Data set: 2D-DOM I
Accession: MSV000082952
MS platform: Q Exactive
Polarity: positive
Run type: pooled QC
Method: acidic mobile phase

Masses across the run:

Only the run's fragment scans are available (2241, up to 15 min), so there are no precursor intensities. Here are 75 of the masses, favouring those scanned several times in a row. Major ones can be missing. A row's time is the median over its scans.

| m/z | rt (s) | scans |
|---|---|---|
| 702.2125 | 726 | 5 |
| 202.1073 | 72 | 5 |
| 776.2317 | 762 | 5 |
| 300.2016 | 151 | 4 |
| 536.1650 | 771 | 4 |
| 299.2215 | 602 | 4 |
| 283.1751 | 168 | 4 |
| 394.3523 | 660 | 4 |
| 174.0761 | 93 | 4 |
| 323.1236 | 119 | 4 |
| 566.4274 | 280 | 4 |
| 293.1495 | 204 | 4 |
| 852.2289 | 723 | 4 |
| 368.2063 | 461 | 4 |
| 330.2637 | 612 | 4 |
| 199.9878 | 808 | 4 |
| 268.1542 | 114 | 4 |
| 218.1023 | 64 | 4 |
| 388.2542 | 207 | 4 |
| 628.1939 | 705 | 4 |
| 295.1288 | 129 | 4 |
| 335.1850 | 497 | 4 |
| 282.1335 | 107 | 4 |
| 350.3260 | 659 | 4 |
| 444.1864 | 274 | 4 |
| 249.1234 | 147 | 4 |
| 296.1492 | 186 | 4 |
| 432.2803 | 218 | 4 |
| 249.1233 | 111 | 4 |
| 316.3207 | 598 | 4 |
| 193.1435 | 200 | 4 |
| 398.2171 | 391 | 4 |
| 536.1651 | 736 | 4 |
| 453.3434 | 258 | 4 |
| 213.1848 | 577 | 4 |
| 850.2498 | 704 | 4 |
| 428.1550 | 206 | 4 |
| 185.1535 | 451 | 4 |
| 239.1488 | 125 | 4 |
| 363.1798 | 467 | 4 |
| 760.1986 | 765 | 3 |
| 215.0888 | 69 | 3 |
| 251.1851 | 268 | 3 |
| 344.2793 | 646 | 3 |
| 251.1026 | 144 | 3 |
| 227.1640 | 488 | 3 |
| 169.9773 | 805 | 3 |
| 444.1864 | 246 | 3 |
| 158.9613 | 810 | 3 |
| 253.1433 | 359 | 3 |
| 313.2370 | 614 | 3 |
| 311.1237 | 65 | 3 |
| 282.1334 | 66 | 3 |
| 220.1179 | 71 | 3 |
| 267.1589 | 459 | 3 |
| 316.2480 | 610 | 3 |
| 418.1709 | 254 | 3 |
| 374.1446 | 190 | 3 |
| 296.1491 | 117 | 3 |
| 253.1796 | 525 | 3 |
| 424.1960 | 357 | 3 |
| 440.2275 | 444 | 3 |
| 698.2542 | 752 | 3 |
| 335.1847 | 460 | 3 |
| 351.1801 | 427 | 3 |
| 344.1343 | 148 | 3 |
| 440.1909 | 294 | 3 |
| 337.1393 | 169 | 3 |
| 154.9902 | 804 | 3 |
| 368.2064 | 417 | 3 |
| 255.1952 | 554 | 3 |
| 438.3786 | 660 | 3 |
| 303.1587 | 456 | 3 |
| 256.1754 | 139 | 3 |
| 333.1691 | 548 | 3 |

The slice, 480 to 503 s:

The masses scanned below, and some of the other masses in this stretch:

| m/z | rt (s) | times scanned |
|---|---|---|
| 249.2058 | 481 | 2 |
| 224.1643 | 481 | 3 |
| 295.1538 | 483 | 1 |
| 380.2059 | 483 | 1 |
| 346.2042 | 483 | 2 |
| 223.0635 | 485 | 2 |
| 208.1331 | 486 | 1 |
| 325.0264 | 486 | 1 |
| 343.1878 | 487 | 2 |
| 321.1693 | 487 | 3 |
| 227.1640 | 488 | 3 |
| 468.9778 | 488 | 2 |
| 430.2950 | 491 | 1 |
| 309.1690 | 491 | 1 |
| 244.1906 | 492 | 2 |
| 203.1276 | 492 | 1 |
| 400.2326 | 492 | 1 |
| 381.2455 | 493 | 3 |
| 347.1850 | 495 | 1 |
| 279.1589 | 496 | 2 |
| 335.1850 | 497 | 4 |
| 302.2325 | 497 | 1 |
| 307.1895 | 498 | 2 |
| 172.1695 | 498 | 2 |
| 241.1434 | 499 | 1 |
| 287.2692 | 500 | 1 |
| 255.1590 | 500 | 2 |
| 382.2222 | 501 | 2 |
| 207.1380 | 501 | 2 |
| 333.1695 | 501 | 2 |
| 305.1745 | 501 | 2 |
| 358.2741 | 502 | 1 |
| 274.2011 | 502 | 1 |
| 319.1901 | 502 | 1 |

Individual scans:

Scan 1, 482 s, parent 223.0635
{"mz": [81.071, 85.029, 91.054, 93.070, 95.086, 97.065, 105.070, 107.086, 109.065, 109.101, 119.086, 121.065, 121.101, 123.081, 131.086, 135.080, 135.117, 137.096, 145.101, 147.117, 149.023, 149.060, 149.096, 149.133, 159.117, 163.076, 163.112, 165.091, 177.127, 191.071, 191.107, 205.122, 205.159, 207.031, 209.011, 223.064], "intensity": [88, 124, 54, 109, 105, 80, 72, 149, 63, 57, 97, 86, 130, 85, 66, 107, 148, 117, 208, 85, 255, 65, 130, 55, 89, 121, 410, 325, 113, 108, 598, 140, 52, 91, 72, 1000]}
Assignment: Likely calcium adduct ion: CaC10H15O3+. A better scan would help confirm this. Confidence 0.78.

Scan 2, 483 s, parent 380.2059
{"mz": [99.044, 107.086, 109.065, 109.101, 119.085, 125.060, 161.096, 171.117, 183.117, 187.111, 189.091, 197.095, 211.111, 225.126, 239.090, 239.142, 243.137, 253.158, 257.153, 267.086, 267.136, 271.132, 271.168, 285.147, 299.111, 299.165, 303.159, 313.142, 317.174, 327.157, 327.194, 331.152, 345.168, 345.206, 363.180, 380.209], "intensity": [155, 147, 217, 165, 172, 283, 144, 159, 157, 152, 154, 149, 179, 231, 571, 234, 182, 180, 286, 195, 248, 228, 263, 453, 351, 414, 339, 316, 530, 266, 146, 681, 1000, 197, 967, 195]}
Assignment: Mass differences fit NH3 to 363.180. Small ions: 171.117 C13H15+, 125.060 C7H9O2+, 119.085 C9H11+, 109.101 C8H13+, 109.065 C7H9O+.

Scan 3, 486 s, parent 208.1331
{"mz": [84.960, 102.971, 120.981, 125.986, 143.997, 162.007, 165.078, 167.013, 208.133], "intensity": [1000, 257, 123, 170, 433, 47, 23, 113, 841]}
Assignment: Tentative composition C12H18NO2+. The call may need more than this one scan. Much of the strong signal is not assigned to this ion.

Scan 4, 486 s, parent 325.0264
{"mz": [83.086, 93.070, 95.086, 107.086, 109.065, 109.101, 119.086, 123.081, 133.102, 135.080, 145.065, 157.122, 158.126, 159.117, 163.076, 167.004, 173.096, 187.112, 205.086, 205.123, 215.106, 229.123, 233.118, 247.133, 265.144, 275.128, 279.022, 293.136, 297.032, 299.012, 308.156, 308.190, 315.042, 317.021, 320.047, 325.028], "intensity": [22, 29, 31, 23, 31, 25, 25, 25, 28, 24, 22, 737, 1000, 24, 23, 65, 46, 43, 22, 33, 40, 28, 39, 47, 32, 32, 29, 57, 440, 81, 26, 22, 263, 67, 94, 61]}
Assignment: Mass differences fit CO to 297.032.

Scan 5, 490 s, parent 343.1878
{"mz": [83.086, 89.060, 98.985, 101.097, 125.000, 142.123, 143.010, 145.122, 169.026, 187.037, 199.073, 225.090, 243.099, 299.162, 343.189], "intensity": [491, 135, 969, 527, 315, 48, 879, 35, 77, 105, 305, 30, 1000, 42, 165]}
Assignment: Peaks explained: 243.099 C8H20O6P+, 143.010 C2H8O5P+, 101.097 C6H13O+, 98.985 H4O4P+. Tentatively bis(2-butoxyethyl) 2-hydroxyethyl phosphate, CCCCOCCOP(=O)(OCCO)OCCOCCCC (C14H31O7P, [M+H]+). Confidence 0.63. Likely class: Organic phosphoric acids and derivatives.
Ranked candidates for C14H31O7P [M+H]+:
- bis(2-butoxyethyl) 2-hydroxyethyl phosphate, CCCCOCCOP(=O)(OCCO)OCCOCCCC 0.63
- CCCCOCCOCCOP(=O)(O)OCCOCCCC (in silico) 0.05
- something else 0.32

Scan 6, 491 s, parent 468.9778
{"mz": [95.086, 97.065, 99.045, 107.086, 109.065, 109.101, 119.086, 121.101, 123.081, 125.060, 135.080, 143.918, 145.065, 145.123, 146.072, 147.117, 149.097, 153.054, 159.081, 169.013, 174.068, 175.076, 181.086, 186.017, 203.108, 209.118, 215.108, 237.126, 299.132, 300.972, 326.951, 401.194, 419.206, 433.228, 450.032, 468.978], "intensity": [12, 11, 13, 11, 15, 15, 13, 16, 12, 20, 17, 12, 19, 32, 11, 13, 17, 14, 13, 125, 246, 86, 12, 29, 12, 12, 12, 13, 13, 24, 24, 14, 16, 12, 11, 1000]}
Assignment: Small ions: 149.097 C10H13O+, 145.123 C8H17O2+, 125.060 C7H9O2+, 121.101 C9H13+, 109.065 C7H9O+.

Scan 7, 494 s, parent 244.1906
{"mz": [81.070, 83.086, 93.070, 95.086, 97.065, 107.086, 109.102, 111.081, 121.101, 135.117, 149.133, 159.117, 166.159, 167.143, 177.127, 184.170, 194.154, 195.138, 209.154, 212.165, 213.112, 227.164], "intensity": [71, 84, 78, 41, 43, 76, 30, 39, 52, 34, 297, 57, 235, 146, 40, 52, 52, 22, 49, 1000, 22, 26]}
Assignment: Assigned product ions: 212.165 C12H22NO2+, 167.143 C11H19O+, 166.159 C11H20N+, 149.133 C11H17+, 93.070 C7H9+, 83.086 C6H11+. C13H26NO3+; most likely C13H25NO3 as [M+H]+. No structure assigned. Confidence 1.00.

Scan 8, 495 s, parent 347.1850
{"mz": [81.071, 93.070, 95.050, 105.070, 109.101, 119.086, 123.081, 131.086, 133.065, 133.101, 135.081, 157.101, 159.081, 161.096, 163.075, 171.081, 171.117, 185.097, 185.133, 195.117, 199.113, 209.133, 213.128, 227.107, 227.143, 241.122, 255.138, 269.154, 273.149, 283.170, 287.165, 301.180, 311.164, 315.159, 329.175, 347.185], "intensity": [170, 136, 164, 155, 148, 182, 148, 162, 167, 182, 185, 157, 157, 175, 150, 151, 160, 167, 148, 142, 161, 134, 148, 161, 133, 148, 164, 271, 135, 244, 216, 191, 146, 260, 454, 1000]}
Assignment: Peaks explained: 329.175 C20H25O4+, 315.159 C19H23O4+, 269.154 C18H21O2+. The ion is C20H27O5+. Confidence 1.00.

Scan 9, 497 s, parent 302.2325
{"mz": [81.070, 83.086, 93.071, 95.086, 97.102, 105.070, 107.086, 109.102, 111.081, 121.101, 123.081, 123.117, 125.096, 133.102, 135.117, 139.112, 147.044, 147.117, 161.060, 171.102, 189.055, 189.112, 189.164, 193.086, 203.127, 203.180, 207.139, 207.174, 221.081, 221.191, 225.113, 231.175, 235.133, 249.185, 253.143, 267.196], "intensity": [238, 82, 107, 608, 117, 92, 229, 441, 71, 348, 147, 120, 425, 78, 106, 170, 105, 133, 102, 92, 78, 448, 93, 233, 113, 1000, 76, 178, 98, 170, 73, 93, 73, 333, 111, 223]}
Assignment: Assigned product ions: 203.180 C15H23+, 189.112 C9H17O4+, 125.096 C8H13O+, 121.101 C9H13+, 109.102 C8H13+, 95.086 C7H11+. C16H32NO4+; most likely C16H28O4 as [M+NH4]+. No structure assigned. Confidence 0.92.

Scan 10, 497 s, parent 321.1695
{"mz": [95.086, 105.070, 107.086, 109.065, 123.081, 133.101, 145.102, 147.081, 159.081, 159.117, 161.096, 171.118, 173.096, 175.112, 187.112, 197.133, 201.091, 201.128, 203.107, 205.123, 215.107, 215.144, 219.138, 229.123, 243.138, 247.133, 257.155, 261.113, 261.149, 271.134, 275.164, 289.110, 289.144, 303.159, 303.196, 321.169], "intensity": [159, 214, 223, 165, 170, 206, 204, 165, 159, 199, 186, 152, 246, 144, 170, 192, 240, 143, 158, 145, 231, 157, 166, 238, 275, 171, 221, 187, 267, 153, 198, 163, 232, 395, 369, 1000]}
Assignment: Assigned product ions: 303.159 C18H23O4+, 243.138 C16H19O2+. The ion is C18H25O5+. Confidence 0.99.

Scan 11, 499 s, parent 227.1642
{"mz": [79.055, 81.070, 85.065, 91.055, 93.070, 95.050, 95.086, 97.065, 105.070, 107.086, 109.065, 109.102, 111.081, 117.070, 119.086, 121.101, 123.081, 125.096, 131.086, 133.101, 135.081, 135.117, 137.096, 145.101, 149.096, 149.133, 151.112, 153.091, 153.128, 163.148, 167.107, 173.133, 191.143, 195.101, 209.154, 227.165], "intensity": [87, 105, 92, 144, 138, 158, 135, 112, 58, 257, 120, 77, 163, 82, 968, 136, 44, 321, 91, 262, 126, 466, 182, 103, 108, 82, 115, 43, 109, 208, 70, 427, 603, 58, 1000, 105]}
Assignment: Appears at about the same time as scan 7, and together they fit one molecule, C13H25NO3, as [M+H]+ there and [M+H-NH3]+ here. So this ion is probably C13H23O3+.

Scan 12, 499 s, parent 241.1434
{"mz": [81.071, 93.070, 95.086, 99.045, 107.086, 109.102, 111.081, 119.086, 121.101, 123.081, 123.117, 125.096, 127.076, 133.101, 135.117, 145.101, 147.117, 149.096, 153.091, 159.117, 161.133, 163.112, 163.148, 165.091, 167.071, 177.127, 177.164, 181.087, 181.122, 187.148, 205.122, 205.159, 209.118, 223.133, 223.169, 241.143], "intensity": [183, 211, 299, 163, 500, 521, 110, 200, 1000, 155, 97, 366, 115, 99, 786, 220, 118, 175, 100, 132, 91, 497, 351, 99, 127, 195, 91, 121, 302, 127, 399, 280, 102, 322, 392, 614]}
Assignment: Fragments: 135.117 C10H15+, 121.101 C9H13+. C13H21O4+; most likely C13H20O4 as [M+H]+. No structure assigned. Confidence 0.93.

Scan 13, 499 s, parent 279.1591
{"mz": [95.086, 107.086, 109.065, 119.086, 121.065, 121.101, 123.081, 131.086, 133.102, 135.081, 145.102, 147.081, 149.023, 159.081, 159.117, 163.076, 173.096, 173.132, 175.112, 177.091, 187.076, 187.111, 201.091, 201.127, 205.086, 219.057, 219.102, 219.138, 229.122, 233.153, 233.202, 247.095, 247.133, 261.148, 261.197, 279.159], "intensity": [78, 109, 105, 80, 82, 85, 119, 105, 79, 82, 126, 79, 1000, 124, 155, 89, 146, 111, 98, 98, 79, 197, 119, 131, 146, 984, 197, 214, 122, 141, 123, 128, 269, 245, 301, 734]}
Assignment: Fragment formulas: 261.148 C16H21O3+, 247.133 C15H19O3+, 219.138 C14H19O2+, 219.102 C13H15O3+, 187.111 C13H15O+, 149.023 C8H5O3+. C16H23O4+; most likely C16H22O4 as [M+H]+. No structure assigned. Confidence 1.00.
Ranked candidates for C16H22O4 [M+H]+:
- Dibutyl phthalate, CCCCOC(=O)c1ccccc1C(=O)OCCCC 0.16
- Stereumin C, C=C1C(OC)OC2C(C)=CCC3C(C)CC(=O)C1(O)C23 0.07
- Alpiniaterpene A, C=C1CCC(C(C)C(=O)O)C2C=C(C(=O)OC)CCC12 0.06
- Hyrtiosenolide B, C=C1C(C)(O)CC2CC1(C)CCC1=CC(=O)OC12OC 0.03
- something else 0.68

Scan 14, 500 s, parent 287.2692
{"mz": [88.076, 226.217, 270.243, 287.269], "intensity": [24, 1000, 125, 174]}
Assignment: Assigned product ions: 270.243 C16H32NO2+, 226.217 C14H28NO+. C16H35N2O2+; most likely C16H34N2O2 as [M+H]+. No structure assigned. Confidence 0.99.
Ranked candidates for C16H34N2O2 [M+H]+:
- N-[2-(2-hydroxyethylamino)ethyl]dodecanamide, CCCCCCCCCCCC(=O)NCCNCCO 0.46
- something else 0.54

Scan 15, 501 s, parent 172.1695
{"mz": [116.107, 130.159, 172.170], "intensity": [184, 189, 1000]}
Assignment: Mass differences fit C2H2O to 130.159, C4H8 to 116.107. Peaks explained: 130.159 C8H20N+, 116.107 C6H14NO+. C10H22NO+; most likely C10H21NO as [M+H]+. No structure assigned. Confidence 0.99. Likely class: Carboxylic acids and derivatives.
Ranked candidates for C10H21NO [M+H]+:
- N,N-Dibutylacetamide, CCCCN(CCCC)C(C)=O 0.39
- something else 0.61

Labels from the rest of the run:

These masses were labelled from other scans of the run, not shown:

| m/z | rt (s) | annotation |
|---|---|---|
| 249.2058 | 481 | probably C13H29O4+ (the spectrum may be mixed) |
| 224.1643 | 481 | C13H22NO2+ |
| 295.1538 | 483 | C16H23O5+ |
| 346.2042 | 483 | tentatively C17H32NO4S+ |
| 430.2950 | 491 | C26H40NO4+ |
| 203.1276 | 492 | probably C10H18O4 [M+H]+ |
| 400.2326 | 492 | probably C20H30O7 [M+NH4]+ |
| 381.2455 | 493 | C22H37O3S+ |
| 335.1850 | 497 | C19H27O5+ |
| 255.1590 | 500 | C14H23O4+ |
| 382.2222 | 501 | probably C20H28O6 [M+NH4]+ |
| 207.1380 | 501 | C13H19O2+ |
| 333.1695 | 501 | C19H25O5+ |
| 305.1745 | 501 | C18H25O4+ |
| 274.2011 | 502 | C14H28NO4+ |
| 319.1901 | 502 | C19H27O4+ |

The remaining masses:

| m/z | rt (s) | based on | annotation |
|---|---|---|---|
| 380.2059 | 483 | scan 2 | no label |
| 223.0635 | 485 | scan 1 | probably a calcium adduct ion |
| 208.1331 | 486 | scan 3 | tentatively C12H18NO2+ (the spectrum may be mixed) |
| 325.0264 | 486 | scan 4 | no label |
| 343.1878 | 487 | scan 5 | tentatively bis(2-butoxyethyl) 2-hydroxyethyl phosphate, C14H31O7P [M+H]+, usually a lab contaminant |
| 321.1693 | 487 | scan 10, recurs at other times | C18H25O5+ (perhaps background, or a peak's tail) |
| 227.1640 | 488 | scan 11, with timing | probably [M+H-NH3]+ of the molecule that gives 244.1906 (C13H25NO3) |
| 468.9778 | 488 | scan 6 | no label |
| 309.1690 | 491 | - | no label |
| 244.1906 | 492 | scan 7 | probably C13H25NO3 [M+H]+ |
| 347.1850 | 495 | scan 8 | C20H27O5+ |
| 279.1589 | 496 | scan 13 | probably C16H22O4 [M+H]+ |
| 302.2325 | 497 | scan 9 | probably C16H28O4 [M+NH4]+ |
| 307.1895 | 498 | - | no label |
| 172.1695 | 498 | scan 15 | probably C10H21NO [M+H]+ |
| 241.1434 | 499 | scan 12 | probably C13H20O4 [M+H]+ |
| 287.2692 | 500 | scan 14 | probably C16H34N2O2 [M+H]+ |
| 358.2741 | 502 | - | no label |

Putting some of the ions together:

- At 492 s, 2 masses probably come from one molecule, C13H25NO3: 244.1906 [M+H]+ and 227.1640 [M+H-NH3]+.